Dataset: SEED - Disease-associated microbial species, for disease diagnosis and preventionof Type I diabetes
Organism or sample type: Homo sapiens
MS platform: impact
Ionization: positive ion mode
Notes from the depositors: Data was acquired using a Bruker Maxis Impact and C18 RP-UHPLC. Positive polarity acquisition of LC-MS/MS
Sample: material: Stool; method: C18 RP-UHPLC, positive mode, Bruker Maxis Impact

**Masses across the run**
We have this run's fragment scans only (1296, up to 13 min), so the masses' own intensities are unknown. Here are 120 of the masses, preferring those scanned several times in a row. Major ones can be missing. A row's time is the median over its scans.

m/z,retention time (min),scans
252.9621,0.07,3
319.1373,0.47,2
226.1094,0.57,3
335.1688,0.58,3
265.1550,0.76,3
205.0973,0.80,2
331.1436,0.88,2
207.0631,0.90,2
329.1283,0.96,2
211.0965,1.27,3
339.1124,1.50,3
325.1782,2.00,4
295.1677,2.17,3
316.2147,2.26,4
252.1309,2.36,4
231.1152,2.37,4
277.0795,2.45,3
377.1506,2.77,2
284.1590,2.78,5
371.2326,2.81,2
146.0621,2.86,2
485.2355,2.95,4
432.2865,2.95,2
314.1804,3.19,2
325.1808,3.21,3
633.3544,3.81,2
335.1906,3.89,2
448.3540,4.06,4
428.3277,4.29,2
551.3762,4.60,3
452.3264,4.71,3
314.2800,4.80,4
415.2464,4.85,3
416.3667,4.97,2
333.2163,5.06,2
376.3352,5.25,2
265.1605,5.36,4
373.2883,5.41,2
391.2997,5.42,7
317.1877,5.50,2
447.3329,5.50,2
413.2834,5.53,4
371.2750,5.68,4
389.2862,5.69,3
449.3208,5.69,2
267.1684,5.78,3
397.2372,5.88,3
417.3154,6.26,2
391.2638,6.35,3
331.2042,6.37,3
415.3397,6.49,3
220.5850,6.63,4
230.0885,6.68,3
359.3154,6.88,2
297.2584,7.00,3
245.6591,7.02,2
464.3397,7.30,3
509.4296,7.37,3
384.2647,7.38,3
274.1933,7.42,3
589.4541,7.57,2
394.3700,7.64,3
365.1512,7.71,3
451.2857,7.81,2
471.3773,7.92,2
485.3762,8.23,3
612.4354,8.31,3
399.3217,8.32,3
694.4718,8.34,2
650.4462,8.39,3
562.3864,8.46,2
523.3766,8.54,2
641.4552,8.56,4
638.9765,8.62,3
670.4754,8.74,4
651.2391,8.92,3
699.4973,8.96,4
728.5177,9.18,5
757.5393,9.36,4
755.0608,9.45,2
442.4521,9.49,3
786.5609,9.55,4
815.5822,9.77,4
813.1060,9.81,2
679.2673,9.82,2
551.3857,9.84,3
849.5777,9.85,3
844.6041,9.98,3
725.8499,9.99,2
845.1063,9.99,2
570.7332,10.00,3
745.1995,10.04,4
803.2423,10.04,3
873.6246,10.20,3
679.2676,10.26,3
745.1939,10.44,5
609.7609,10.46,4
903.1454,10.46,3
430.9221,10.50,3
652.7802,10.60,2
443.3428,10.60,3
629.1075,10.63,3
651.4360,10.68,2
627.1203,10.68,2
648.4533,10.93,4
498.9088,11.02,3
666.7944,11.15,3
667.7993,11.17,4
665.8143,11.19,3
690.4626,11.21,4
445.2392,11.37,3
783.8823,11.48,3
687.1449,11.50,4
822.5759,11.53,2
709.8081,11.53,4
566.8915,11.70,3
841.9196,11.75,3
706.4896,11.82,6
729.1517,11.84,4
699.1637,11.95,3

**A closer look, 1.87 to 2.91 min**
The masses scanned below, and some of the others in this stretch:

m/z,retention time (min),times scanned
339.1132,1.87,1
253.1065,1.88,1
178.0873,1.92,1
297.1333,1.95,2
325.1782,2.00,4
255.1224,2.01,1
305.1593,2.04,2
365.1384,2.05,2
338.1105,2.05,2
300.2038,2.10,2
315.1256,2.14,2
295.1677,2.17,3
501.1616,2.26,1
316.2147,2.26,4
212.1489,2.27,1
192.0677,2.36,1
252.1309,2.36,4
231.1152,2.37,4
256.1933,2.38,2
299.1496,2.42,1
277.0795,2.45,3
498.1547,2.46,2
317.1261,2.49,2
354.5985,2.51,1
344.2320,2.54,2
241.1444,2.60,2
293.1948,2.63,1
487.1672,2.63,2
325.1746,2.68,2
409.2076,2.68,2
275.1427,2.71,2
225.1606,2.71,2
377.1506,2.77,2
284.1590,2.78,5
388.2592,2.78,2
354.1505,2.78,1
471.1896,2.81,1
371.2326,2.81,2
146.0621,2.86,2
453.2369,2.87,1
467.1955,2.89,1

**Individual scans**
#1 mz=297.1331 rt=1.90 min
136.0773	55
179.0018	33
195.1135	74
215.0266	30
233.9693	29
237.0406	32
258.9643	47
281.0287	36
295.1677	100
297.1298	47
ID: Not annotated.

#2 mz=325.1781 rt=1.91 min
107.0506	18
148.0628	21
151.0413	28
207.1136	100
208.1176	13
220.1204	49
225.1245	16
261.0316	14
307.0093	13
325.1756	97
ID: Unknown.

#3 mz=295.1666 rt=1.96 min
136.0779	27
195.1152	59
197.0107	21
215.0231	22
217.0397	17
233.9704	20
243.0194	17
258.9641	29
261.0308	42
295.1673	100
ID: The ion is C15H23N2O4+. A better scan would help confirm this. Much of the strong signal is not assigned to this ion.

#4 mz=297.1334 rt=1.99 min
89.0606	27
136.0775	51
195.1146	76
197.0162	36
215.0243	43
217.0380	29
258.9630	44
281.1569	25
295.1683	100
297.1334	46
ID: Small ions: 89.0606 C4H9O2+. Commonly read as 89.0606 (polyethylene glycol unit), though other structures fit.

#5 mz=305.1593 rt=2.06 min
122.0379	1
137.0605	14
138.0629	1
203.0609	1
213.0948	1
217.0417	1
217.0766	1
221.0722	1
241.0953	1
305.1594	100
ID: [M+Na]+ of C12H26O7, probably Hexaethylene glycol, OCCOCCOCCOCCOCCOCCO. Another ion of the same compound would help confirm this.
Fragment ions:
  305.1594 C12H26NaO7+ precursor
  213.0948 C7H17O7+ (loss of C5H9Na)
  137.0605 C8H9O2+

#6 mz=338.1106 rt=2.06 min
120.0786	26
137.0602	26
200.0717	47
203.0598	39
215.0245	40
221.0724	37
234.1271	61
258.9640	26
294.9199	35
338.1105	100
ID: Tentative formulas, best first: C14H22NNaO5P+ 0.11.

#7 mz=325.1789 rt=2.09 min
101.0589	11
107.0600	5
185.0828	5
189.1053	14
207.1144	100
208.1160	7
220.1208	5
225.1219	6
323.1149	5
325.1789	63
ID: Tentative formulas, best first: C16H25N2O5+ 0.12.

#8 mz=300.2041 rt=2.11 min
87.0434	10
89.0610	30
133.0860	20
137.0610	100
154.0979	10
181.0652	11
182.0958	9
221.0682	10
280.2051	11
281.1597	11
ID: Comes out with scan 5, and together they fit one molecule, C12H26O7, as [M+Na]+ there and [M+NH4]+ here. [M+NH4]+ of C12H26O7; best candidate, uncertain: Hexaethylene glycol, OCCOCCOCCOCCOCCOCCO. A better scan would help confirm this.
Possible structures for C12H26O7 [M+NH4]+ (probability):
  Hexaethylene glycol, OCCOCCOCCOCCOCCOCCO 0.66
  none of these 0.34
Fragment ions:
  137.0610 C8H9O2+
  133.0860 C6H13O3+
  89.0610 C4H9O2+
  87.0434 C4H7O2+

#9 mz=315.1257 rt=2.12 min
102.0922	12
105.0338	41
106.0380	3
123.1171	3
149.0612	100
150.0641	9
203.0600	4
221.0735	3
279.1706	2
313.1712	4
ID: Likely Diethylene glycol dibenzoate, O=C(OCCOCCOC(=O)c1ccccc1)c1ccccc1 or a close isomer (C18H18O5, [M+H]+).
Possible structures for C18H18O5 [M+H]+ (probability):
  Diethylene glycol dibenzoate, O=C(OCCOCCOC(=O)c1ccccc1)c1ccccc1 0.43
  none of these 0.57
Fragment ions:
  149.0612 C9H9O2+
  105.0338 C7H5O+

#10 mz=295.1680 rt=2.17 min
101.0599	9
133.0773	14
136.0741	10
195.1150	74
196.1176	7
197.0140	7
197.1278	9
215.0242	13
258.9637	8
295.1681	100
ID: Best ion formula, uncertain: C15H23N2O4+. A better scan would help confirm this.
Fragment ions:
  295.1681 C15H23N2O4+ precursor
  197.1278 C10H17N2O2+ (loss of C5H6O2)
  195.1150 C10H15N2O2+
  136.0741 C8H10NO+
  133.0773 C8H9N2+
  101.0599 C5H9O2+

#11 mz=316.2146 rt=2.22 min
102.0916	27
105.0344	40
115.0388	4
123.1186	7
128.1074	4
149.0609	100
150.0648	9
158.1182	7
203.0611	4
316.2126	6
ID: Best ion formula, uncertain: C16H30NO5+. A better scan would help confirm this.
Fragment ions:
  158.1182 C8H16NO2+
  149.0609 C9H9O2+
  128.1074 C7H14NO+
  123.1186 C9H15+
  105.0344 C7H5O+
  102.0916 C5H12NO+

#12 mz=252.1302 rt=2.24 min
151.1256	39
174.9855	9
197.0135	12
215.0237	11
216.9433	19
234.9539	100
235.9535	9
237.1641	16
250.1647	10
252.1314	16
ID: No annotation.

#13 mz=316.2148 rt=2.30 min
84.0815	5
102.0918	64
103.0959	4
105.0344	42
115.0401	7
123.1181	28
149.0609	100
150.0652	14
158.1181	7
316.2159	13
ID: C16H30NO5+; most likely C16H29NO5 as [M+H]+. No structure assigned. Likely class: Fatty Acyls.
Possible structures for C16H29NO5 [M+H]+ (probability):
  COC(=O)CCC(=O)OCCN1C(C)(C)CC(O)CC1(C)C 0.21
  COC(=O)CCC(=O)OC1CC(C)(C)N(CCO)C(C)(C)C1 (in silico) 0.06
  none of these 0.73
Fragment ions:
  158.1181 C8H16NO2+
  149.0609 C9H9O2+
  123.1181 C9H15+
  115.0401 C5H7O3+
  105.0344 C7H5O+
  102.0918 C5H12NO+
  84.0815 C5H10N+

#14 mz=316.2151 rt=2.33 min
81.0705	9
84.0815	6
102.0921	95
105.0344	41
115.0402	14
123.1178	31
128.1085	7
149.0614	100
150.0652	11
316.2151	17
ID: Tentatively the lipid CAR 9:1;O (C16H29NO5, [M+H]+). A better scan would help confirm this.
Fragment ions:
  316.2151 C16H30NO5+ precursor
  149.0614 C9H9O2+
  128.1085 C7H14NO+
  123.1178 C9H15+
  115.0402 C5H7O3+
  105.0344 C7H5O+
  102.0921 C5H12NO+
  84.0815 C5H10N+
  81.0705 C6H9+

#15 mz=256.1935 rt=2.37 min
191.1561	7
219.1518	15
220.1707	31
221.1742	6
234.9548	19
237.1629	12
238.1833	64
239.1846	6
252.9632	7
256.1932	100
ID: C14H26NO3+; most likely C14H25NO3 as [M+H]+. No structure assigned. A better scan would help confirm this.
Fragment ions:
  256.1932 C14H26NO3+ precursor
  238.1833 C14H24NO2+ (loss of H2O)
  220.1707 C14H22NO+ (loss of 2 H2O)

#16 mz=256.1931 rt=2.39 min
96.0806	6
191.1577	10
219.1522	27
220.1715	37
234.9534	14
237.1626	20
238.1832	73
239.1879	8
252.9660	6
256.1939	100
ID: C14H26NO3+; most likely C14H25NO3 as [M+H]+. No structure assigned. A better scan would help confirm this.
Fragment ions:
  256.1939 C14H26NO3+ precursor
  238.1832 C14H24NO2+ (loss of H2O)
  220.1715 C14H22NO+ (loss of 2 H2O)
  96.0806 C6H10N+

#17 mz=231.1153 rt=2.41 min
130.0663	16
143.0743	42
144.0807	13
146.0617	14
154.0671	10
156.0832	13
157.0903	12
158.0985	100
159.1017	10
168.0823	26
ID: [M+H]+ of C13H14N2O2, probably Tetrahydroharman-3-carboxylic acid, CC1NC(C(=O)O)Cc2c1[nH]c1ccccc21. Likely class: Harmala alkaloids.
Possible structures for C13H14N2O2 [M+H]+ (probability):
  Tetrahydroharman-3-carboxylic acid, CC1NC(C(=O)O)Cc2c1[nH]c1ccccc21 0.85
  none of these 0.15
Fragment ions:
  168.0823 C12H10N+ (loss of CH5NO2)
  158.0985 C11H12N+ (loss of C2H3NO2)
  154.0671 C11H8N+ (loss of C2H7NO2)
  146.0617 C9H8NO+ (loss of C4H7NO)
  144.0807 C10H10N+ (loss of C3H5NO2)
  130.0663 C9H8N+ indolylmethyl (quinolinium)

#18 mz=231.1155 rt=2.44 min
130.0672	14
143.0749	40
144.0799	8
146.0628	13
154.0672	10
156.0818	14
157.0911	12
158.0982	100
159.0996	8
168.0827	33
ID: [M+H]+ of C13H14N2O2, probably Tetrahydroharman-3-carboxylic acid, CC1NC(C(=O)O)Cc2c1[nH]c1ccccc21. Likely class: Harmala alkaloids.
Possible structures for C13H14N2O2 [M+H]+ (probability):
  Tetrahydroharman-3-carboxylic acid, CC1NC(C(=O)O)Cc2c1[nH]c1ccccc21 0.84
  none of these 0.16
Fragment ions:
  168.0827 C12H10N+ (loss of CH5NO2)
  158.0982 C11H12N+ (loss of C2H3NO2)
  156.0818 C11H10N+ (loss of C2H5NO2)
  130.0672 C9H8N+ indolylmethyl (quinolinium)

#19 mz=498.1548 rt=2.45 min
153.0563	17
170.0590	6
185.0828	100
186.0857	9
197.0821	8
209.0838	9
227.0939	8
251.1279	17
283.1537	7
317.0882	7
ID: Tentative formulas, best first: C29H24NO7+ 0.27.

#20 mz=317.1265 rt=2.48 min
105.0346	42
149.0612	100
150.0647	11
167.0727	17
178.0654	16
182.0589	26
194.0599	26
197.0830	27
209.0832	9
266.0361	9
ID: Best ion formula, uncertain: C18H19O5+. The selected precursor is its M+2 isotope peak.

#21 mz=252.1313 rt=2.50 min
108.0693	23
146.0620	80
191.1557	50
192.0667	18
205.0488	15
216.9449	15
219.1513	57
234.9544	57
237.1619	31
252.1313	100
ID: Unknown.

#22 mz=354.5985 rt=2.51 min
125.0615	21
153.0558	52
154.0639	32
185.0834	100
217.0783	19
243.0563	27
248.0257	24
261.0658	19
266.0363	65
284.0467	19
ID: Small ions: 125.0615 C7H9O2+.

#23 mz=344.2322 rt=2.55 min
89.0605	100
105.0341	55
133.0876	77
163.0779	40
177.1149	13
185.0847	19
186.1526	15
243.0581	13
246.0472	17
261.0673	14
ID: [M+NH4]+ of C14H30O8, probably heptaethylene glycol, OCCOCCOCCOCCOCCOCCOCCO.
Possible structures for C14H30O8 [M+NH4]+ (probability):
  heptaethylene glycol, OCCOCCOCCOCCOCCOCCOCCO 0.73
  none of these 0.27
Fragment ions:
  133.0876 C6H13O3+ (*CCOCCOCCO)
  105.0341 C7H5O+
  89.0605 C4H9O2+ (*CCOCCO)

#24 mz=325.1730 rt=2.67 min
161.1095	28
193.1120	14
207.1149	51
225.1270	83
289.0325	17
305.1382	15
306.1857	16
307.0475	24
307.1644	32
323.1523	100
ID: Best ion formula, uncertain: C16H25N2O5+. A better scan would help confirm this.

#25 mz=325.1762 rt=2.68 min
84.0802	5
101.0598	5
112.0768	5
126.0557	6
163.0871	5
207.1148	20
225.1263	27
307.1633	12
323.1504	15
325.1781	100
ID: Best ion formula, uncertain: C16H25N2O5+.
Fragment ions:
  325.1781 C16H25N2O5+ precursor
  307.1633 C16H23N2O4+ (loss of H2O)
  225.1263 C11H17N2O3+
  207.1148 C11H15N2O2+
  163.0871 C9H11N2O+
  126.0557 C6H8NO2+
  112.0768 C6H10NO+
  101.0598 C5H9O2+
  84.0802 C5H10N+

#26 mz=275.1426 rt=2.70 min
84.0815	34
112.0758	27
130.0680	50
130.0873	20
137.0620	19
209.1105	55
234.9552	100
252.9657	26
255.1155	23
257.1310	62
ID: Best ion formula, uncertain: C15H19N2O3+. A better scan would help confirm this. Much of the strong signal is not assigned to this ion.

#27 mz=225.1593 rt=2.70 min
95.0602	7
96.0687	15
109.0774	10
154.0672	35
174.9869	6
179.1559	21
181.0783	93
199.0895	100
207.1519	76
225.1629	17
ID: The ion is C12H21N2O2+. A better scan would help confirm this. Much of the strong signal is not assigned to this ion.

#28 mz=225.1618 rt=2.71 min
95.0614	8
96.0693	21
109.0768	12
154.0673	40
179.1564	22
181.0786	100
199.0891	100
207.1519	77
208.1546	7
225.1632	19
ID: The ion is C12H21N2O2+. A better scan would help confirm this. Much of the strong signal is not assigned to this ion.

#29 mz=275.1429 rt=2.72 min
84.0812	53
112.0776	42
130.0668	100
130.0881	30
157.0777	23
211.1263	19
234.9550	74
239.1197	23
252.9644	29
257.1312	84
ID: Best ion formula, uncertain: C15H19N2O3+. A better scan would help confirm this.
Fragment ions:
  257.1312 C15H17N2O2+ (loss of H2O)
  239.1197 C15H15N2O+ (loss of 2 H2O)
  157.0777 C10H9N2+
  130.0881 C6H12NO2+
  130.0668 C9H8N+
  112.0776 C6H10NO+
  84.0812 C5H10N+

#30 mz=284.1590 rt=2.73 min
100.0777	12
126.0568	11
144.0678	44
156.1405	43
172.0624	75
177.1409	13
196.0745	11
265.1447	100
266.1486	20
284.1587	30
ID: Tentative formulas, best first: C13H22N3O4+ 0.65. Top candidate: [M+H]+ of C13H21N3O4. Assuming C13H22N3O4+: fragments: 177.1409 C11H17N2+, 172.0624 C7H10NO4+, 126.0568 C6H8NO2+, 100.0777 C5H10NO+.

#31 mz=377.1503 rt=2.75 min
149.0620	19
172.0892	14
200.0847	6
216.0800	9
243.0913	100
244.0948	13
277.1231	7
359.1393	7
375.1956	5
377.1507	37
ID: [M+H]+ of C17H20N4O6, probably Riboflavin, Cc1cc2nc3c(=O)[nH]c(=O)nc-3n(CC(O)C(O)C(O)CO)c2cc1C. Likely class: Pteridines and derivatives.
Possible structures for C17H20N4O6 [M+H]+ (probability):
  Riboflavin, Cc1cc2nc3c(=O)[nH]c(=O)nc-3n(CC(O)C(O)C(O)CO)c2cc1C 0.70
  Cc1cc2nc(-c3nnco3)c(=O)n(CC(O)C(O)C(O)CO)c2cc1C 0.06
  Cc1cc2nc3[nH]c(=O)n(CC(O)C(O)C(O)CO)c(=O)c3nc2cc1C 0.05
  none of these 0.19
Fragment ions:
  359.1393 C17H19N4O5+ (loss of H2O)
  216.0800 C16H10N+

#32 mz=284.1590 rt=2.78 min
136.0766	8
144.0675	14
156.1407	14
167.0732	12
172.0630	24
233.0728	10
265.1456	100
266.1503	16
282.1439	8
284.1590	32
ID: Tentative formulas, best first: C13H22N3O4+ 0.65. Top candidate: [M+H]+ of C13H21N3O4. Assuming C13H22N3O4+: fragments: 144.0675 C6H10NO3+, 136.0766 C8H10NO+.

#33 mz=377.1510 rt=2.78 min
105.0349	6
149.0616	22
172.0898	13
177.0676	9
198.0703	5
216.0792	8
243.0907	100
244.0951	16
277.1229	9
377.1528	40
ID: [M+H]+ of C17H20N4O6; best candidate, uncertain: Riboflavin, Cc1cc2nc3c(=O)[nH]c(=O)nc-3n(CC(O)C(O)C(O)CO)c2cc1C. Likely class: Pteridines and derivatives.
Possible structures for C17H20N4O6 [M+H]+ (probability):
  Riboflavin, Cc1cc2nc3c(=O)[nH]c(=O)nc-3n(CC(O)C(O)C(O)CO)c2cc1C 0.70
  Cc1cc2nc(-c3nnco3)c(=O)n(CC(O)C(O)C(O)CO)c2cc1C 0.06
  Cc1cc2nc3[nH]c(=O)n(CC(O)C(O)C(O)CO)c(=O)c3nc2cc1C 0.05
  none of these 0.19
Fragment ions:
  243.0907 C12H11N4O2+
  198.0703 C4H12N3O6+
  177.0676 C9H9N2O2+
  149.0616 C9H9O2+
  105.0349 C7H5O+

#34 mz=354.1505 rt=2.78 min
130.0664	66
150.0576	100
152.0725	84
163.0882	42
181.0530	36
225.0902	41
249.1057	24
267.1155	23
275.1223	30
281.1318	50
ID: Unassigned.

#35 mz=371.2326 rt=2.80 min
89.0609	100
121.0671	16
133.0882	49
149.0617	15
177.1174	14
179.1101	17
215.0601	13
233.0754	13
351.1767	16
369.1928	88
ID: Best ion formula, uncertain: C16H35O9+. A better scan would help confirm this. Much of the strong signal is not assigned to this ion.

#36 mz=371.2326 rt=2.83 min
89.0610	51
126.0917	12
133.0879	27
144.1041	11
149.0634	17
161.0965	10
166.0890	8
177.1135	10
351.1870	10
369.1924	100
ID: Best ion formula, uncertain: C16H35O9+. A better scan would help confirm this.

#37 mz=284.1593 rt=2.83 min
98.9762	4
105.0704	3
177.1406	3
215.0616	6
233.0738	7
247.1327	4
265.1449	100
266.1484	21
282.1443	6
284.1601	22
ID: Tentative formulas, best first: C11H27NO5P+ 0.29; C13H22N3O4+ 0.28.

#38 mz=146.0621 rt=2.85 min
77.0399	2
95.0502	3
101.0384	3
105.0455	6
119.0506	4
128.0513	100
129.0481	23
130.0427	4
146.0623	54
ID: Tentative formulas, best first: C6H12NOS+ 0.18. Losses from the precursor: H2O to 128.0513.

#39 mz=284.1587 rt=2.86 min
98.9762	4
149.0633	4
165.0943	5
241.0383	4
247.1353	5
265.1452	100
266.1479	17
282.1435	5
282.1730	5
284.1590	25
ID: Tentative formulas, best first: C13H22N3O4+ 0.20.

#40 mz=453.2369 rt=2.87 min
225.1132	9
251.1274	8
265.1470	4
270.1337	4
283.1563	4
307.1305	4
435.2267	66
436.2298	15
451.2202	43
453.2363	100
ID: Tentative formulas, best first: C24H34N2NaO5+ 0.28. Losses from the precursor: H2O to 435.2267.

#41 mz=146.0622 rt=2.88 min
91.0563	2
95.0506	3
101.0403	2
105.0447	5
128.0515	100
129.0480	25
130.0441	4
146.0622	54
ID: Tentative formulas, best first: C6H12NOS+ 0.66. Top candidate: [M+H]+ of C6H11NOS. Losses from the precursor: H2O to 128.0515.

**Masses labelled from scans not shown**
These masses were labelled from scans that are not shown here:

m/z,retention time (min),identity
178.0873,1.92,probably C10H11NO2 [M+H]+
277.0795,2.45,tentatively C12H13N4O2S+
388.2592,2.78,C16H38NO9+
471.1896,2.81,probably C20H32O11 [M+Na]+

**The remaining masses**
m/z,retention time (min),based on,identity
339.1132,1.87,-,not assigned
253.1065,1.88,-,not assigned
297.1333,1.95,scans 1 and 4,not assigned
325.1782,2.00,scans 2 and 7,not assigned
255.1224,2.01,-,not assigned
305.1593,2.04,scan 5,"likely Hexaethylene glycol, C12H26O7 [M+Na]+, usually a lab contaminant"
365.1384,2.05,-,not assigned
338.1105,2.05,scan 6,not assigned
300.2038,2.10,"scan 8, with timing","probably [M+NH4]+ of the molecule that gives 305.1593 (likely Hexaethylene glycol), usually a lab contaminant"
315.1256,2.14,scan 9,"likely Diethylene glycol dibenzoate or an isomer, C18H18O5 [M+H]+, usually a lab contaminant"
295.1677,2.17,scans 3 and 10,probably C15H23N2O4+ (the spectrum may be mixed)
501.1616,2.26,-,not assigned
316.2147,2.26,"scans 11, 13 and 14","tentatively CAR 9:1;O, C16H29NO5 [M+H]+"
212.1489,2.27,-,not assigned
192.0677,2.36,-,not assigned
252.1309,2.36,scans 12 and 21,not assigned
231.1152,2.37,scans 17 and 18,"likely Tetrahydroharman-3-carboxylic acid, C13H14N2O2 [M+H]+"
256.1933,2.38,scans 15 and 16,probably C14H25NO3 [M+H]+
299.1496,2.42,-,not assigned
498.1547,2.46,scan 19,not assigned
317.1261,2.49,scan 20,perhaps an isotope peak of C18H19O5+
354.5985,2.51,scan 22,not assigned
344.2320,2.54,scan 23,"likely heptaethylene glycol, C14H30O8 [M+NH4]+, usually a lab contaminant"
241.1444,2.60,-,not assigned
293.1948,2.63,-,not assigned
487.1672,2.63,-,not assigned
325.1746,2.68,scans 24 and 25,tentatively C16H25N2O5+
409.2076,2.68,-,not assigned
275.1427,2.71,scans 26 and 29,tentatively C15H19N2O3+ (the spectrum may be mixed)
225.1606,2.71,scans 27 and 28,probably C12H21N2O2+ (the spectrum may be mixed)
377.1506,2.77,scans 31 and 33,"likely Riboflavin, C17H20N4O6 [M+H]+"
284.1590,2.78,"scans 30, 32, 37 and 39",not assigned
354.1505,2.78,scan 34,not assigned
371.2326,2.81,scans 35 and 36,"tentatively C16H35O9+ (the spectrum may be mixed), in a PEG-type series, so probably a contaminant"
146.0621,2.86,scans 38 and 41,not assigned
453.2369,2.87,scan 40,not assigned
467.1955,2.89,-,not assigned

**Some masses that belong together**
- At 2.04 min, 2 masses probably come from one molecule, likely Hexaethylene glycol (C12H26O7), usually a lab contaminant: 305.1593 [M+Na]+ and 300.2038 [M+NH4]+.